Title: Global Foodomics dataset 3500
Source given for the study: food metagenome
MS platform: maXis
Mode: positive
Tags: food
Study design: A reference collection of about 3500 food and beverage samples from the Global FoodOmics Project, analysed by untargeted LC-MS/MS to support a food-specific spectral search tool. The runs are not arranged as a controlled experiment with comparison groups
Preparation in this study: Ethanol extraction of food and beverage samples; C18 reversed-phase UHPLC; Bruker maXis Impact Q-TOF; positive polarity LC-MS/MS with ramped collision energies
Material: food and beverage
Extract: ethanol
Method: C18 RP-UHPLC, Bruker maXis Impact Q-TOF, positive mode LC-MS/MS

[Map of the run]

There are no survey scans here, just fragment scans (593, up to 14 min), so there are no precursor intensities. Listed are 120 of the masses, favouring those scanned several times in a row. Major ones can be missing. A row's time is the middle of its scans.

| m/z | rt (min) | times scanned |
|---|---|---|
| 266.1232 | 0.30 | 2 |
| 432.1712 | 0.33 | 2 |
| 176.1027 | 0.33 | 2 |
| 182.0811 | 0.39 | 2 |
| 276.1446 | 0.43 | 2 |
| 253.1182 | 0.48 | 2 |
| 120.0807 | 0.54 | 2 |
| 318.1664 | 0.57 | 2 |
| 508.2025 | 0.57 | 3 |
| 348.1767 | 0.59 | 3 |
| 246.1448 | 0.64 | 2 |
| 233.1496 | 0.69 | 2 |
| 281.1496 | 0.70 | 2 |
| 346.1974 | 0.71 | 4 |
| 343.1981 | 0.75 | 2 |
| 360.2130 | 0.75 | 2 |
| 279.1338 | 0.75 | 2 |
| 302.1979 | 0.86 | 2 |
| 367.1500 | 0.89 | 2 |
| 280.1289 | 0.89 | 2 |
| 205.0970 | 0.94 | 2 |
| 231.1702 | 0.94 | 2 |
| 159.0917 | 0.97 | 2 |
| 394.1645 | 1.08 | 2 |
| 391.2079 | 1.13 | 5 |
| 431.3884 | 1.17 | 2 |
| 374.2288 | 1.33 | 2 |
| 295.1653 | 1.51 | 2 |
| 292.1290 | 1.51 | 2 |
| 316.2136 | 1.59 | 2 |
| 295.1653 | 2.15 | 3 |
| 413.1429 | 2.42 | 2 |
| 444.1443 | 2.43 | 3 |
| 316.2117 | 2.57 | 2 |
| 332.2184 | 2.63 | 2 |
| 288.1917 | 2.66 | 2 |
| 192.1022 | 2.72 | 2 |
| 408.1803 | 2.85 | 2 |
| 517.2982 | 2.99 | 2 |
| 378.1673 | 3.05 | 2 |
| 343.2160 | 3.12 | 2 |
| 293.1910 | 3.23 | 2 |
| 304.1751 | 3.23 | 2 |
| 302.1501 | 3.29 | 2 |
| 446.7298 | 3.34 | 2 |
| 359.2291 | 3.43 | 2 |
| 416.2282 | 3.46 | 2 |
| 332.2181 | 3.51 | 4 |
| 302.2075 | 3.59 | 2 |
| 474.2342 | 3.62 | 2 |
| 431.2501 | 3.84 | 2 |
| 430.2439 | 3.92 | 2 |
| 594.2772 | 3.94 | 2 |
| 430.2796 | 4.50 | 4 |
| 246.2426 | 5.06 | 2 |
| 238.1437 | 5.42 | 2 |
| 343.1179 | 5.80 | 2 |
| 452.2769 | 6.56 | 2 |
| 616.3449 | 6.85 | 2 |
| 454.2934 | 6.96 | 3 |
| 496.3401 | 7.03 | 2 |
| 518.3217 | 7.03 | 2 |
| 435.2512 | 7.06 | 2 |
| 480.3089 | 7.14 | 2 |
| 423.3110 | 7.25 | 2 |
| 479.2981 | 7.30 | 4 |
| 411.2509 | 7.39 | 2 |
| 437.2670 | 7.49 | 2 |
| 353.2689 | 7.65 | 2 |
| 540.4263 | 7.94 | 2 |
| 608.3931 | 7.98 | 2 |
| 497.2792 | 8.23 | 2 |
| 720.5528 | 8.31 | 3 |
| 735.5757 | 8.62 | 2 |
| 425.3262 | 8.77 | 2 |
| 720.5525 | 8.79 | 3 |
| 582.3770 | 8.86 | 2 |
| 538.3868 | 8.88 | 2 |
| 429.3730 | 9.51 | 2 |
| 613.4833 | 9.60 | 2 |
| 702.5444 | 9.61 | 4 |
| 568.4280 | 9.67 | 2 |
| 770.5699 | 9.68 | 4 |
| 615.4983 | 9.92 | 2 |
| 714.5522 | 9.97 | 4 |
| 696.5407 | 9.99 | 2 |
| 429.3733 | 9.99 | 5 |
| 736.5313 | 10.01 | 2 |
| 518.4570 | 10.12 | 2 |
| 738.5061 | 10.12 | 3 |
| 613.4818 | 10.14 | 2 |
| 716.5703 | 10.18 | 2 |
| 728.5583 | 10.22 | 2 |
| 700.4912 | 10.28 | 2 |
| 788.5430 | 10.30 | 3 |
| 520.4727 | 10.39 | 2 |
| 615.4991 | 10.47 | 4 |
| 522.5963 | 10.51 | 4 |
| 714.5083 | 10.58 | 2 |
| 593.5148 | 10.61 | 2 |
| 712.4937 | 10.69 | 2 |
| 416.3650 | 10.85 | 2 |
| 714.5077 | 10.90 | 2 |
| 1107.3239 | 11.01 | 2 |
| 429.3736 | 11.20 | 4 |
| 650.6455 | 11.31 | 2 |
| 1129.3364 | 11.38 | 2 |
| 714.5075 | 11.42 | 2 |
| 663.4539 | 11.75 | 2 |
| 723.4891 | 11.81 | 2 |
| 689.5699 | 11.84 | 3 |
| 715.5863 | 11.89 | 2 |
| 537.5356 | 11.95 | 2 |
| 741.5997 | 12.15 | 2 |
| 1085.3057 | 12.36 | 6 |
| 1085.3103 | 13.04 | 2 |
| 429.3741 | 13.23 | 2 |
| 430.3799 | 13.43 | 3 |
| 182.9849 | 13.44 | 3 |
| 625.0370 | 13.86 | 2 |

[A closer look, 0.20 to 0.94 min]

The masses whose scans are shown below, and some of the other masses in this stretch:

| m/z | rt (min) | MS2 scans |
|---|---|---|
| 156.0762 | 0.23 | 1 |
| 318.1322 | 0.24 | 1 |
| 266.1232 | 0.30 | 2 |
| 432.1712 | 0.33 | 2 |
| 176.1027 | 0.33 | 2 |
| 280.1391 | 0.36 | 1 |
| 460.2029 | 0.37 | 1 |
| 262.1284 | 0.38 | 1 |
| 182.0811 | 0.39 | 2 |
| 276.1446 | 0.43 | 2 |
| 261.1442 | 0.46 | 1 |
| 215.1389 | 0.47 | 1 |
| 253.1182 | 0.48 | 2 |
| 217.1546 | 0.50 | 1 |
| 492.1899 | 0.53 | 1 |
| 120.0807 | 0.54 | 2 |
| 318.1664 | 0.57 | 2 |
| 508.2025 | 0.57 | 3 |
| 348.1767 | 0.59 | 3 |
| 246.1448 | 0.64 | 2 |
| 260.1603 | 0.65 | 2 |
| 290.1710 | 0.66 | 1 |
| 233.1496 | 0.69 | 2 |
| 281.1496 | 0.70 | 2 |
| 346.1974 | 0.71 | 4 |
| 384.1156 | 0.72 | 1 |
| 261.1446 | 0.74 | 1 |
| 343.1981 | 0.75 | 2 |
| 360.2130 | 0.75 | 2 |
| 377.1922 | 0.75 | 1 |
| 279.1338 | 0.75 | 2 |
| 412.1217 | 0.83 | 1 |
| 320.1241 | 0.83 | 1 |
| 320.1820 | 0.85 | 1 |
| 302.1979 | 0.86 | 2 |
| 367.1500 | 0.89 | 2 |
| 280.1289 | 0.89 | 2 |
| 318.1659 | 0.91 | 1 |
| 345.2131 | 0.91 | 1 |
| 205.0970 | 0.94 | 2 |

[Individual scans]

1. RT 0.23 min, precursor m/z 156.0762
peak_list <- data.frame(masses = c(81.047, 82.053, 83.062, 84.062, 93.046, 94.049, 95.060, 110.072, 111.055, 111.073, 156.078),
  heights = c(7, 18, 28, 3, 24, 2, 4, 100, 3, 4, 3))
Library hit: histidine; C6H9N3O2; [M+H]+; NC(Cc1cnc[nH]1)C(=O)O. Belongs to Organic acids and derivatives / Carboxylic acids and derivatives.
Fragment ions:
  93.046 C5H5N2+ (loss of CH5NO2)
  95.060 C5H7N2+ (loss of CH3NO2)
  110.072 C5H8N3+ histidine immonium
  111.055 C5H7N2O+ (loss of CH3NO)
  156.078 C6H10N3O2+ precursor

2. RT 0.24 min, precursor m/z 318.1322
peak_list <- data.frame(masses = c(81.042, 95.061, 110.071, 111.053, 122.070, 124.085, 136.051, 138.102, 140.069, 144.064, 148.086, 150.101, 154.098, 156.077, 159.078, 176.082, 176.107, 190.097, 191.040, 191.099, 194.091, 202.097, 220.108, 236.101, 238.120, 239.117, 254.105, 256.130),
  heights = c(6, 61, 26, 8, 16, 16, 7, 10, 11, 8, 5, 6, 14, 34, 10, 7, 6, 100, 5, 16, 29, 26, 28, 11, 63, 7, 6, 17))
Fragments with one fitting formula: 138.102 C7H12N3+, 110.071 C5H8N3+, 95.061 C5H7N2+.

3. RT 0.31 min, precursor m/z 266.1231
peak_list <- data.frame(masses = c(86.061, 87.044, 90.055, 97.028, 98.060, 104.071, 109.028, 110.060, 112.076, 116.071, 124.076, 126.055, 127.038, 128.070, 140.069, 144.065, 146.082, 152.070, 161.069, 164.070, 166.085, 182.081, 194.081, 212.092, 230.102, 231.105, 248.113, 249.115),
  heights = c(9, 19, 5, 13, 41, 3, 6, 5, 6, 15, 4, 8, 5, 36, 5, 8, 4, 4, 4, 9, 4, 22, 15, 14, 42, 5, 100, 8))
Level 3: related to the [M+H]+ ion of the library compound, O=CC(NCC(O)C(O)CO)C(O)C(O)C(O)CO, with -H2O (-18.0106 Da). (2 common, 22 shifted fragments) That gives C10H20NO7+. The formula is firmer than the structure.
Fragment ions:
  86.061 C4H8NO+ (loss of C6H12O6)
  87.044 C4H7O2+ (loss of C6H13NO5)
  97.028 C5H5O2+
  98.060 C5H8NO+ (loss of C5H12O6)
  104.071 C4H10NO2+ (loss of C6H10O5)
  109.028 C6H5O2+
  110.060 C6H8NO+
  116.071 C5H10NO2+ (loss of C5H10O5)
  126.055 C6H8NO2+
  127.038 C6H7O3+
  128.070 C6H10NO2+ (loss of C4H10O5)
  144.065 C6H10NO3+ (loss of C4H10O4)
  146.082 C6H12NO3+ (loss of C4H8O4)
  152.070 C8H10NO2+
  164.070 C9H10NO2+
  166.085 C9H12NO2+
  182.081 C9H12NO3+
  194.081 C10H12NO3+
  212.092 C10H14NO4+ (loss of 3 H2O)
  230.102 C10H16NO5+ (loss of 2 H2O)
  248.113 C10H18NO6+ (loss of H2O)

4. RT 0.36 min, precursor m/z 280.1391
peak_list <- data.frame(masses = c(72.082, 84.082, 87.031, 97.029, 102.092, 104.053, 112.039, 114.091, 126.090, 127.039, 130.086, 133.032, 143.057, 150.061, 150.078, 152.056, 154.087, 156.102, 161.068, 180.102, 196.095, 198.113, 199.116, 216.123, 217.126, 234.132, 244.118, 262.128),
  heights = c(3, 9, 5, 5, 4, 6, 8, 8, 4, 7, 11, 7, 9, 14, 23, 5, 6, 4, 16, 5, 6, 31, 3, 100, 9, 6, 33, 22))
Likely formula C11H21NO7 ([M+H]+, ion C11H22NO7+). Confidence 0.98.
Fragment ions:
  84.082 C5H10N+ (loss of C6H12O7)
  97.029 C5H5O2+
  102.092 C5H12NO+ (loss of C6H10O6)
  112.039 C5H6NO2+
  114.091 C6H12NO+ (loss of C5H10O6)
  127.039 C6H7O3+
  130.086 C6H12NO2+ (loss of C5H10O5)
  152.056 C4H10NO5+ (loss of C7H12O2)
  154.087 C8H12NO2+
  180.102 C10H14NO2+
  198.113 C10H16NO3+
  216.123 C10H18NO4+ (loss of CH2O2 + H2O)
  244.118 C11H18NO5+ (loss of 2 H2O)
  262.128 C11H20NO6+ (loss of H2O)
Chance of each structure for C11H21NO7 [M+H]+:
  CC(C)C(NCC(=O)C(O)C(O)C(O)CO)C(=O)O, p=0.22
  N-(1-Deoxy-1-fructosyl)valine, CC(C)C(NCC1(O)OC(CO)C(O)C1O)C(=O)O, p=0.20
  N-(1-deoxy-fructopyranos-1-yl)-valine betaine, CC(C)C(NCC1(O)OCC(O)C(O)C1O)C(=O)O, p=0.19
  CC(C)C(NC(C=O)C(O)C(O)C(O)CO)C(=O)O, p=0.08
  none of these, p=0.31

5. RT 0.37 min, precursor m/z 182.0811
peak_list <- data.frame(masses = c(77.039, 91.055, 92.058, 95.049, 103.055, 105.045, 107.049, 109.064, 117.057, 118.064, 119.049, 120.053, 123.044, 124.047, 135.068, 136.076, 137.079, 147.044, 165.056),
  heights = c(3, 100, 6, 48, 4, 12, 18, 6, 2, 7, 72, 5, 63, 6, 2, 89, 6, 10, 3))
[M+H]+ of Tyrosine (C9H11NO3); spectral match. NC(Cc1ccc(O)cc1)C(=O)O.
Fragment ions:
  77.039 C6H5+ phenyl
  91.055 C7H7+ benzyl/tropylium
  95.049 C6H7O+ (piece *c1ccc(O)cc1)
  103.055 C8H7+ (loss of CH5NO3)
  107.049 C7H7O+ hydroxybenzyl
  118.064 C8H8N+ (loss of CH2O2 + H2O)
  119.049 C8H7O+ (loss of CH5NO2)
  123.044 C7H7O2+ (loss of C2H5NO)
  136.076 C8H10NO+ tyrosine immonium
  147.044 C9H7O2+ (loss of H2O + NH3)

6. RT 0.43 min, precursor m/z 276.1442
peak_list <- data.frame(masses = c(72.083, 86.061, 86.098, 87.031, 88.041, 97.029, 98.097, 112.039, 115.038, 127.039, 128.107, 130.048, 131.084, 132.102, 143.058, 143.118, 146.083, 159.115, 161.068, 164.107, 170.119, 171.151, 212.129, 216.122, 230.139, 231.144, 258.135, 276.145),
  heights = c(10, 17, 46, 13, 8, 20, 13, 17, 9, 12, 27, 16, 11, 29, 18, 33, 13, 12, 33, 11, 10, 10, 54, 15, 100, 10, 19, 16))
Ion formula C12H22NO6+; adduct and structure open. Confidence 1.00. Class: Carboxylic acids and derivatives.
Fragment ions:
  86.061 C4H8NO+ (loss of C8H14O5)
  97.029 C5H5O2+ (loss of C7H17NO4)
  98.097 C6H12N+ (loss of C6H10O6)
  112.039 C5H6NO2+ (loss of C7H16O4)
  115.038 C5H7O3+ (loss of C7H15NO3)
  127.039 C6H7O3+ (loss of C6H15NO3)
  128.107 C7H14NO+ (loss of C5H8O5)
  132.102 C6H14NO2+ (loss of C6H8O4)
  164.107 C10H14NO+
  212.129 C11H18NO3+ (loss of CH2O2 + H2O)
  230.139 C11H20NO4+ (loss of CH2O2)
  258.135 C12H20NO5+ (loss of H2O)
  276.145 C12H22NO6+ precursor
Chance of each structure for C12H23NO7 [M+H-H2O]+:
  CC(C)CC(NCC(=O)C(O)C(O)C(O)CO)C(=O)O, p=0.17
  CC(C)CC(NC(C=O)C(O)C(O)C(O)CO)C(=O)O, p=0.16
  none of these, p=0.67

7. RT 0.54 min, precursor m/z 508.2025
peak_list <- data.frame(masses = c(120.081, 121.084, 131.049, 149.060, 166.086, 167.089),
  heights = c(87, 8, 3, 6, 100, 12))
Best ion formula, uncertain: C21H34NO13+. This ion alone may not settle the call. Confidence 0.62.
Fragment ions:
  120.081 C8H10N+
  149.060 C9H9O2+
  166.086 C9H12NO2+

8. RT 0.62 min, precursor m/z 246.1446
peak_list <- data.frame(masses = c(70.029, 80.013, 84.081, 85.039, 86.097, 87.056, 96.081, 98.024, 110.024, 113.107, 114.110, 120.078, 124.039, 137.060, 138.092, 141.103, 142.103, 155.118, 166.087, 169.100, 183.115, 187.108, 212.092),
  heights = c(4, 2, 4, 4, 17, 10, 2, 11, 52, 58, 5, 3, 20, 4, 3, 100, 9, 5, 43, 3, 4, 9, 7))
[M+H]+ of C10H19N3O4; a weak lead is Asn-Leu, CC(C)CC(NC(=O)C(N)CC(N)=O)C(=O)O or something close to it. Confidence 0.65.
Fragment ions:
  85.039 C3H5N2O+ (loss of C7H15NO3)
  86.097 C5H12N+ (loss of C5H8N2O4)
  87.056 C3H7N2O+ (loss of C7H13NO3)
  98.024 C4H4NO2+ (loss of C6H16N2O2)
  110.024 C5H4NO2+
  113.107 C6H13N2+ (loss of C4H7NO4)
  124.039 C6H6NO2+
  141.103 C7H13N2O+ (loss of C3H7NO3)
  155.118 C8H15N2O+ (loss of C2H5NO3)
  166.087 C9H12NO2+
  187.108 C8H15N2O3+ (loss of C2H5NO)

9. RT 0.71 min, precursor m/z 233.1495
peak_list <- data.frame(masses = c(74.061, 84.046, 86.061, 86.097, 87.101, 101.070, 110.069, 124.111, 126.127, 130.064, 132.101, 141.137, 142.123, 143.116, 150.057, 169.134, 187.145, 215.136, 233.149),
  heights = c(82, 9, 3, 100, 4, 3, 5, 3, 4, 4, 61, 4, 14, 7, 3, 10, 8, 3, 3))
Ion formula C10H21N2O4+; adduct and structure open. A better scan would help confirm this.

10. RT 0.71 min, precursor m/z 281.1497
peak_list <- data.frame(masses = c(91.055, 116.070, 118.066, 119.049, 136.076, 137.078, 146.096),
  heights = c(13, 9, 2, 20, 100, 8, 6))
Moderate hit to Tyrosyl-Valine, CC(C)C(NC(=O)C(N)Cc1ccc(O)cc1)C(=O)O; C14H20N2O4 as [M+H]+. The formula is firmer than the structure.
Fragment ions:
  91.055 C7H7+ (loss of C7H14N2O4)
  116.070 C5H10NO2+ (loss of C9H11NO2)
  119.049 C8H7O+ (loss of C6H14N2O3)
  136.076 C8H10NO+ (loss of C6H11NO3)

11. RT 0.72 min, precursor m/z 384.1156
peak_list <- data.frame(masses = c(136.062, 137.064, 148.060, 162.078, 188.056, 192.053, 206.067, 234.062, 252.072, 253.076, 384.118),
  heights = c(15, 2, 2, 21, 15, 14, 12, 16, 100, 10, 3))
S-N6-succinyladenosine, C14H17N5O8, [M+H]+, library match (level 2). SMILES O=C(O)CC(Nc1ncnc2c1ncn2C1OC(CO)C(O)C1O)C(=O)O. (Purine nucleosides).
Fragment ions:
  136.062 C5H6N5+ protonated adenine
  162.078 C7H8N5+
  188.056 C8H6N5O+ (loss of C6H12O7)
  252.072 C9H10N5O4+ (piece *n1cnc2c(NC(CC(=O)O)C(=O)O)ncnc21)
  384.118 C14H18N5O8+ precursor

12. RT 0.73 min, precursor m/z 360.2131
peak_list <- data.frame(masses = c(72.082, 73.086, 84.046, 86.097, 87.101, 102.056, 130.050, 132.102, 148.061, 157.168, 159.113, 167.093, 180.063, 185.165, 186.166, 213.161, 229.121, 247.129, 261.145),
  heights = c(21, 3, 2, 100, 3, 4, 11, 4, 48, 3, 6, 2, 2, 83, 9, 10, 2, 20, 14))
Likely formula C16H29N3O6 ([M+H]+, ion C16H30N3O6+). Confidence 0.97. Class: Polypeptides.
Fragment ions:
  86.097 C5H12N+
  130.050 C5H8NO3+
  148.061 C5H10NO4+
  159.113 C7H15N2O2+
  185.165 C10H21N2O+ (loss of C6H9NO5)
  213.161 C11H21N2O2+ (loss of C5H9NO4)
  247.129 C10H19N2O5+ (loss of C6H11NO)
  261.145 C11H21N2O5+ (loss of C5H9NO)
Chance of each structure for C16H29N3O6 [M+H]+:
  Leu-Val-Glu, CC(C)CC(N)C(=O)NC(C(=O)NC(CCC(=O)O)C(=O)O)C(C)C, p=0.18
  Ile-Val-Glu, CCC(C)C(N)C(=O)NC(C(=O)NC(CCC(=O)O)C(=O)O)C(C)C, p=0.09
  Val-Leu-Glu, CC(C)CC(NC(=O)C(N)C(C)C)C(=O)NC(CCC(=O)O)C(=O)O, p=0.04
  none of these, p=0.69

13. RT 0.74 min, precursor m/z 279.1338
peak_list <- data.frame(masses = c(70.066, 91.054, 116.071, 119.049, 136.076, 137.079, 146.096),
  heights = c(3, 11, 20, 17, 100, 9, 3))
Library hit: tyrosyl-proline; C14H18N2O4; [M+H]+; N1(C(=O)C(N)Cc2ccc(O)cc2)CCCC1C(=O)O.
Fragment ions:
  91.054 C7H7+ benzyl/tropylium
  116.071 C5H10NO2+ (piece *N1CCCC1C(=O)O)
  119.049 C8H7O+ (loss of C6H12N2O3)
  136.076 C8H10NO+ tyrosine immonium

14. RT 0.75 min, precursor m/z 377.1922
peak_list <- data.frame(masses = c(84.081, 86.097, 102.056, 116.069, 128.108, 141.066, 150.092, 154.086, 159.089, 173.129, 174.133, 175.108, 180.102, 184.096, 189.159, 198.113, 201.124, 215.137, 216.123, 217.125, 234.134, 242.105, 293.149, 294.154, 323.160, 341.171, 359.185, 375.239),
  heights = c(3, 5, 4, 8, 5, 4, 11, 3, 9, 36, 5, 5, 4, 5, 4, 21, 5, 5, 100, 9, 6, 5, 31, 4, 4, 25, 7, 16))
Likely formula C16H28N2O8 ([M+H]+, ion C16H29N2O8+). Confidence 0.95. Class: Carboxylic acids and derivatives.
Fragment ions:
  86.097 C5H12N+
  141.066 C6H9N2O2+
  150.092 C9H12NO+
  173.129 C8H17N2O2+
  175.108 C7H15N2O3+
  180.102 C10H14NO2+ (loss of C6H15NO6)
  184.096 C9H14NO3+ (loss of C7H15NO5)
  198.113 C10H16NO3+ (loss of C6H13NO5)
  201.124 C9H17N2O3+ (loss of C7H12O5)
  216.123 C10H18NO4+ (loss of C6H11NO4)
  234.134 C10H20NO5+ (loss of C6H9NO3)
  293.149 C15H21N2O4+
  341.171 C16H25N2O6+ (loss of 2 H2O)
Chance of each structure for C16H28N2O8 [M+H]+:
  CC(C)C(NCC(=O)C(O)C(O)C(O)CO)C(=O)N1CCCC1C(=O)O (in silico), p=0.14
  none of these, p=0.86

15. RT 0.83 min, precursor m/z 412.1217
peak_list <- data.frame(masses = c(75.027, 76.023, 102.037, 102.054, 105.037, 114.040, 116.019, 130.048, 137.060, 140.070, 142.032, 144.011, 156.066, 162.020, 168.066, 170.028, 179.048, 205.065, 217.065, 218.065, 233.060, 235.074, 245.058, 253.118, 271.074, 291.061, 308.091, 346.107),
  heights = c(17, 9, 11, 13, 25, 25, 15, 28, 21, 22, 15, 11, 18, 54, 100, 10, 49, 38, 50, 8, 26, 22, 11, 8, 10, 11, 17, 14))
Fragments with one fitting formula: 168.066 C8H10NO3+, 156.066 C7H10NO3+, 102.054 C4H8NO2+.

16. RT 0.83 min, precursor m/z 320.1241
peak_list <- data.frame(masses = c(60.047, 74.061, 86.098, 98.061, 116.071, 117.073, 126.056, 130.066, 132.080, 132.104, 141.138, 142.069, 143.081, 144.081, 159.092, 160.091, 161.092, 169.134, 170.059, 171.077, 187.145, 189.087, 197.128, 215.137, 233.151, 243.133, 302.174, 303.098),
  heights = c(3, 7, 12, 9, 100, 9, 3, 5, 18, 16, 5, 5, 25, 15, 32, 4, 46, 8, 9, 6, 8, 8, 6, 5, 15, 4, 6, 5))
[M+H]+ of C15H17N3O5; a weak lead is Tryptophyl-Aspartate, NC(Cc1c[nH]c2ccccc12)C(=O)NC(CC(=O)O)C(=O)O or something close to it. Confidence 0.64.
Fragment ions:
  98.061 C5H8NO+
  116.071 C5H10NO2+
  130.066 C9H8N+ (loss of C6H10N2O5)
  132.080 C9H10N+ (loss of C6H8N2O5)
  143.081 C6H11N2O2+ (loss of C9H7NO3)
  144.081 C10H10N+ (loss of C5H8N2O5)
  159.092 C10H11N2+ (loss of C5H7NO5)
  161.092 C6H13N2O3+ (loss of C9H5NO2)
  170.059 C11H8NO+ (loss of C4H10N2O4)
  171.077 C7H11N2O3+ (loss of C8H7NO2)
  189.087 C7H13N2O4+ (loss of C8H5NO)
  303.098 C15H15N2O5+ (loss of NH3)

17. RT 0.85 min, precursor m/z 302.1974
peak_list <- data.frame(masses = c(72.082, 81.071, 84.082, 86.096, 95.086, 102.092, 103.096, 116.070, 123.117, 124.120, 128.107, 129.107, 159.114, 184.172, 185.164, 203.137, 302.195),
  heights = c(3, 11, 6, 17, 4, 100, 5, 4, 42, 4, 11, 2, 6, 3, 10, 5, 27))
[M+H]+ of C15H27NO5; best candidate, uncertain: CC1(C)CC(OC(=O)CCC(=O)O)CC(C)(C)N1CCO. Confidence 0.63.
Fragment ions:
  81.071 C6H9+
  84.082 C5H10N+
  86.096 C5H12N+
  102.092 C5H12NO+
  116.070 C5H10NO2+ (loss of C10H18O3)
  123.117 C9H15+ (loss of C6H13NO5)
  128.107 C7H14NO+ (loss of C8H14O4)
  302.195 C15H28NO5+ precursor
Chance of each structure for C15H27NO5 [M+H]+:
  CC1(C)CC(OC(=O)CCC(=O)O)CC(C)(C)N1CCO, p=0.63
  CC1(C)CC(O)CC(C)(C)N1CCOC(=O)CCC(=O)O, p=0.05
  CCON1C(C)(C)CC(OC(=O)CCC(=O)O)CC1(C)C, p=0.04
  CC(O)N1C(C)(C)CC(OC(=O)CCC(=O)O)CC1(C)C, p=0.03
  none of these, p=0.25

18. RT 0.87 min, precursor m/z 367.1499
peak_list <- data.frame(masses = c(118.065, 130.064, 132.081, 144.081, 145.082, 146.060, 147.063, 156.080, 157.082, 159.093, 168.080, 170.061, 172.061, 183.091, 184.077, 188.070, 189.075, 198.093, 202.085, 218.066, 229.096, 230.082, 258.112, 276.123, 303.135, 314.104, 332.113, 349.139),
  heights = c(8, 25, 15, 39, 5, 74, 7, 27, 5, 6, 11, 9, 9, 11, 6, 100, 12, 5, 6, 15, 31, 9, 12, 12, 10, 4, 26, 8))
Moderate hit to 1-beta-D-Glucopyranosyl-L-tryptophan, NC(Cc1cn(C2OC(CO)C(O)C(O)C2O)c2ccccc12)C(=O)O; C17H22N2O7 as [M+H]+. The formula is firmer than the structure. Compound class: Nucleosides, nucleotides, and analogues / Nucleoside and nucleotide analogues.
Fragment ions:
  118.065 C8H8N+
  130.064 C9H8N+
  132.081 C9H10N+
  144.081 C10H10N+
  146.060 C9H8NO+
  156.080 C11H10N+
  159.093 C10H11N2+
  168.080 C12H10N+ (loss of C5H13NO7)
  172.061 C7H10NO4+ (loss of C10H13NO3)
  183.091 C12H11N2+ (loss of C5H12O7)
  184.077 C12H10NO+ (loss of C5H13NO6)
  188.070 C11H10NO2+ (loss of C6H13NO5)
  218.066 C8H12NO6+ (loss of C9H11NO)
  229.096 C13H13N2O2+ (loss of C4H10O5)
  230.082 C13H12NO3+ (loss of C4H11NO4)
  258.112 C15H16NO3+ (loss of C2H7NO4)
  276.123 C15H18NO4+ (loss of C2H5NO3)
  303.135 C16H19N2O4+ (loss of CH2O2 + H2O)
  314.104 C17H16NO5+ (loss of 2 H2O + NH3)
  332.113 C17H18NO6+ (loss of H2O + NH3)

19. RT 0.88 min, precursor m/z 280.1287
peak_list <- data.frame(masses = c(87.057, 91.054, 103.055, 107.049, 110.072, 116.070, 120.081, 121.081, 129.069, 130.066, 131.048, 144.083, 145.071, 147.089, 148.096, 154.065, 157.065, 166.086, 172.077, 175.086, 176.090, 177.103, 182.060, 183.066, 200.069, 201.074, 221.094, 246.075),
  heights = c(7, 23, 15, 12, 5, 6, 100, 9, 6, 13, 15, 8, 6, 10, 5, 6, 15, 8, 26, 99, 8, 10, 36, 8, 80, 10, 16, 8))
Likely asparaginyl-phenylalanine, NC(=O)CC(N)C(=O)NC(Cc1ccccc1)C(=O)O or a close isomer (C13H17N3O4, [M+H]+). Confidence 0.79. Class: Carboxylic acids and derivatives.
Fragment ions:
  91.054 C7H7+ (loss of C6H11N3O4)
  103.055 C8H7+ (loss of C5H11N3O4)
  107.049 C7H7O+ (loss of C6H11N3O3)
  110.072 C5H8N3+ (loss of C8H10O4)
  116.070 C5H10NO2+ (loss of C8H8N2O2)
  120.081 C8H10N+ (loss of C5H8N2O4)
  129.069 C10H9+ (loss of C3H9N3O4)
  130.066 C9H8N+ (loss of C4H10N2O4)
  131.048 C7H5N3+•
  148.096 C6H14NO3+ (loss of C7H4N2O)
  154.065 C11H8N+
  157.065 C11H9O+ (loss of C2H9N3O3)
  166.086 C9H12NO2+ (loss of C4H6N2O2)
  172.077 C11H10NO+ (loss of C2H8N2O3)
  175.086 C10H11N2O+ (loss of C3H7NO3)
  177.103 C10H13N2O+ (loss of C3H5NO3)
  182.060 C12H8NO+

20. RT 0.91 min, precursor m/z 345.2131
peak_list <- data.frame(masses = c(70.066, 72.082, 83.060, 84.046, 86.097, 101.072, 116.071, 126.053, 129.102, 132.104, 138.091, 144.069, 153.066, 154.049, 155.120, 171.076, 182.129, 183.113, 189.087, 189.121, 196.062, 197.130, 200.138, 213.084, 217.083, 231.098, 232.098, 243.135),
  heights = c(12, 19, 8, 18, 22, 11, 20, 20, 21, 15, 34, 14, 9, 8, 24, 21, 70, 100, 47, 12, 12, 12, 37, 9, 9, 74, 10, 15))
[M+H]+ of C15H28N4O5; a weak lead is Gln-Val-Val, CC(C)C(NC(=O)C(NC(=O)C(N)CCC(N)=O)C(C)C)C(=O)O or something close to it. Confidence 0.50.
Fragment ions:
  70.066 C4H8N+
  72.082 C4H10N+
  83.060 C4H7N2+
  86.097 C5H12N+
  116.071 C5H10NO2+
  129.102 C6H13N2O+
  138.091 C8H12NO+
  153.066 C7H9N2O2+ (loss of C8H20N2O3)
  171.076 C7H11N2O3+ (loss of C8H18N2O2)
  182.129 C9H16N3O+ (loss of C6H13NO4)
  183.113 C9H15N2O2+ (loss of C6H14N2O3)
  189.087 C7H13N2O4+ (loss of C8H16N2O)
  217.083 C8H13N2O5+ (loss of C7H16N2)
  231.098 C9H15N2O5+ (loss of C6H14N2)
  243.135 C11H19N2O4+ (loss of C4H10N2O)
Chance of each structure for C15H28N4O5 [M+H]+:
  Gln-Val-Val, CC(C)C(NC(=O)C(NC(=O)C(N)CCC(N)=O)C(C)C)C(=O)O, p=0.39
  none of these, p=0.61

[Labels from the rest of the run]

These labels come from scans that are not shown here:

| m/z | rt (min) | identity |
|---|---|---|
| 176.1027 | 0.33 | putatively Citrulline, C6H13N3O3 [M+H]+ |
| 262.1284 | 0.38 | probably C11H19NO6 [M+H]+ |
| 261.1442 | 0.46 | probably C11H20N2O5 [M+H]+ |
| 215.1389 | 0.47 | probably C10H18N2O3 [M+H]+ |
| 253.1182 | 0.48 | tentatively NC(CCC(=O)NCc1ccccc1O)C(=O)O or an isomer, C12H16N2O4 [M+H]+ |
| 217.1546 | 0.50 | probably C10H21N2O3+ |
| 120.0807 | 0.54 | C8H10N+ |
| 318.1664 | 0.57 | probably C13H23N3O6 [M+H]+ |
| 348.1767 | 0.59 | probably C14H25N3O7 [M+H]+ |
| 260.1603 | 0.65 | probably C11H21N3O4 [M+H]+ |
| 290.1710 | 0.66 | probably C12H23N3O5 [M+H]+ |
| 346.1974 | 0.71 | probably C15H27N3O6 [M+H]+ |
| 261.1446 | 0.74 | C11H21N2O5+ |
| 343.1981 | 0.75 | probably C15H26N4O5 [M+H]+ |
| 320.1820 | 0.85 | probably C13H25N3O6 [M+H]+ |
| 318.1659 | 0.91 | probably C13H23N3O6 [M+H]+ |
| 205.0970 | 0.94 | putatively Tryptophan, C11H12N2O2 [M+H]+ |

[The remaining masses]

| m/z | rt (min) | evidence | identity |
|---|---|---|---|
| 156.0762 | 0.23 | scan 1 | putatively histidine, C6H9N3O2 [M+H]+ |
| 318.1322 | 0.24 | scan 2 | no label |
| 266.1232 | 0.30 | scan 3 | C10H20NO7+ |
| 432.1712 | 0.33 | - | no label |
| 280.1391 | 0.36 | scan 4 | probably C11H21NO7 [M+H]+ |
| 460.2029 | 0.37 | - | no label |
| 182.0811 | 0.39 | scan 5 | putatively Tyrosine, C9H11NO3 [M+H]+ |
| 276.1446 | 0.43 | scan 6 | C12H22NO6+ |
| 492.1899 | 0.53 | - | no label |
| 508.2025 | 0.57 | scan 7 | tentatively C21H34NO13+ |
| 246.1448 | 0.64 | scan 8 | tentatively Asn-Leu or an isomer, C10H19N3O4 [M+H]+ |
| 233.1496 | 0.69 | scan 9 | probably C10H21N2O4+ |
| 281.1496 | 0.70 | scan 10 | tentatively Tyrosyl-Valine or an isomer, C14H20N2O4 [M+H]+ |
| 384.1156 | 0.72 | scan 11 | putatively S-N6-succinyladenosine, C14H17N5O8 [M+H]+ |
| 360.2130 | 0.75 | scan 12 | probably C16H29N3O6 [M+H]+ |
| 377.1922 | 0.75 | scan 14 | probably C16H28N2O8 [M+H]+ |
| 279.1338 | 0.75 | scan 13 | putatively tyrosyl-proline, C14H18N2O4 [M+H]+ |
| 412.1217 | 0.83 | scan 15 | no label |
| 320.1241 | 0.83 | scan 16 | tentatively Tryptophyl-Aspartate or an isomer, C15H17N3O5 [M+H]+ |
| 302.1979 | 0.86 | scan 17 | tentatively CC1(C)CC(OC(=O)CCC(=O)O)CC(C)(C)N1CCO, C15H27NO5 [M+H]+, usually a lab contaminant |
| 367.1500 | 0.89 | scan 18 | tentatively 1-beta-D-Glucopyranosyl-L-tryptophan or an isomer, C17H22N2O7 [M+H]+ |
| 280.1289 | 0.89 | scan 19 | likely asparaginyl-phenylalanine or an isomer, C13H17N3O4 [M+H]+ |
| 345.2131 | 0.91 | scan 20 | tentatively Gln-Val-Val or an isomer, C15H28N4O5 [M+H]+ |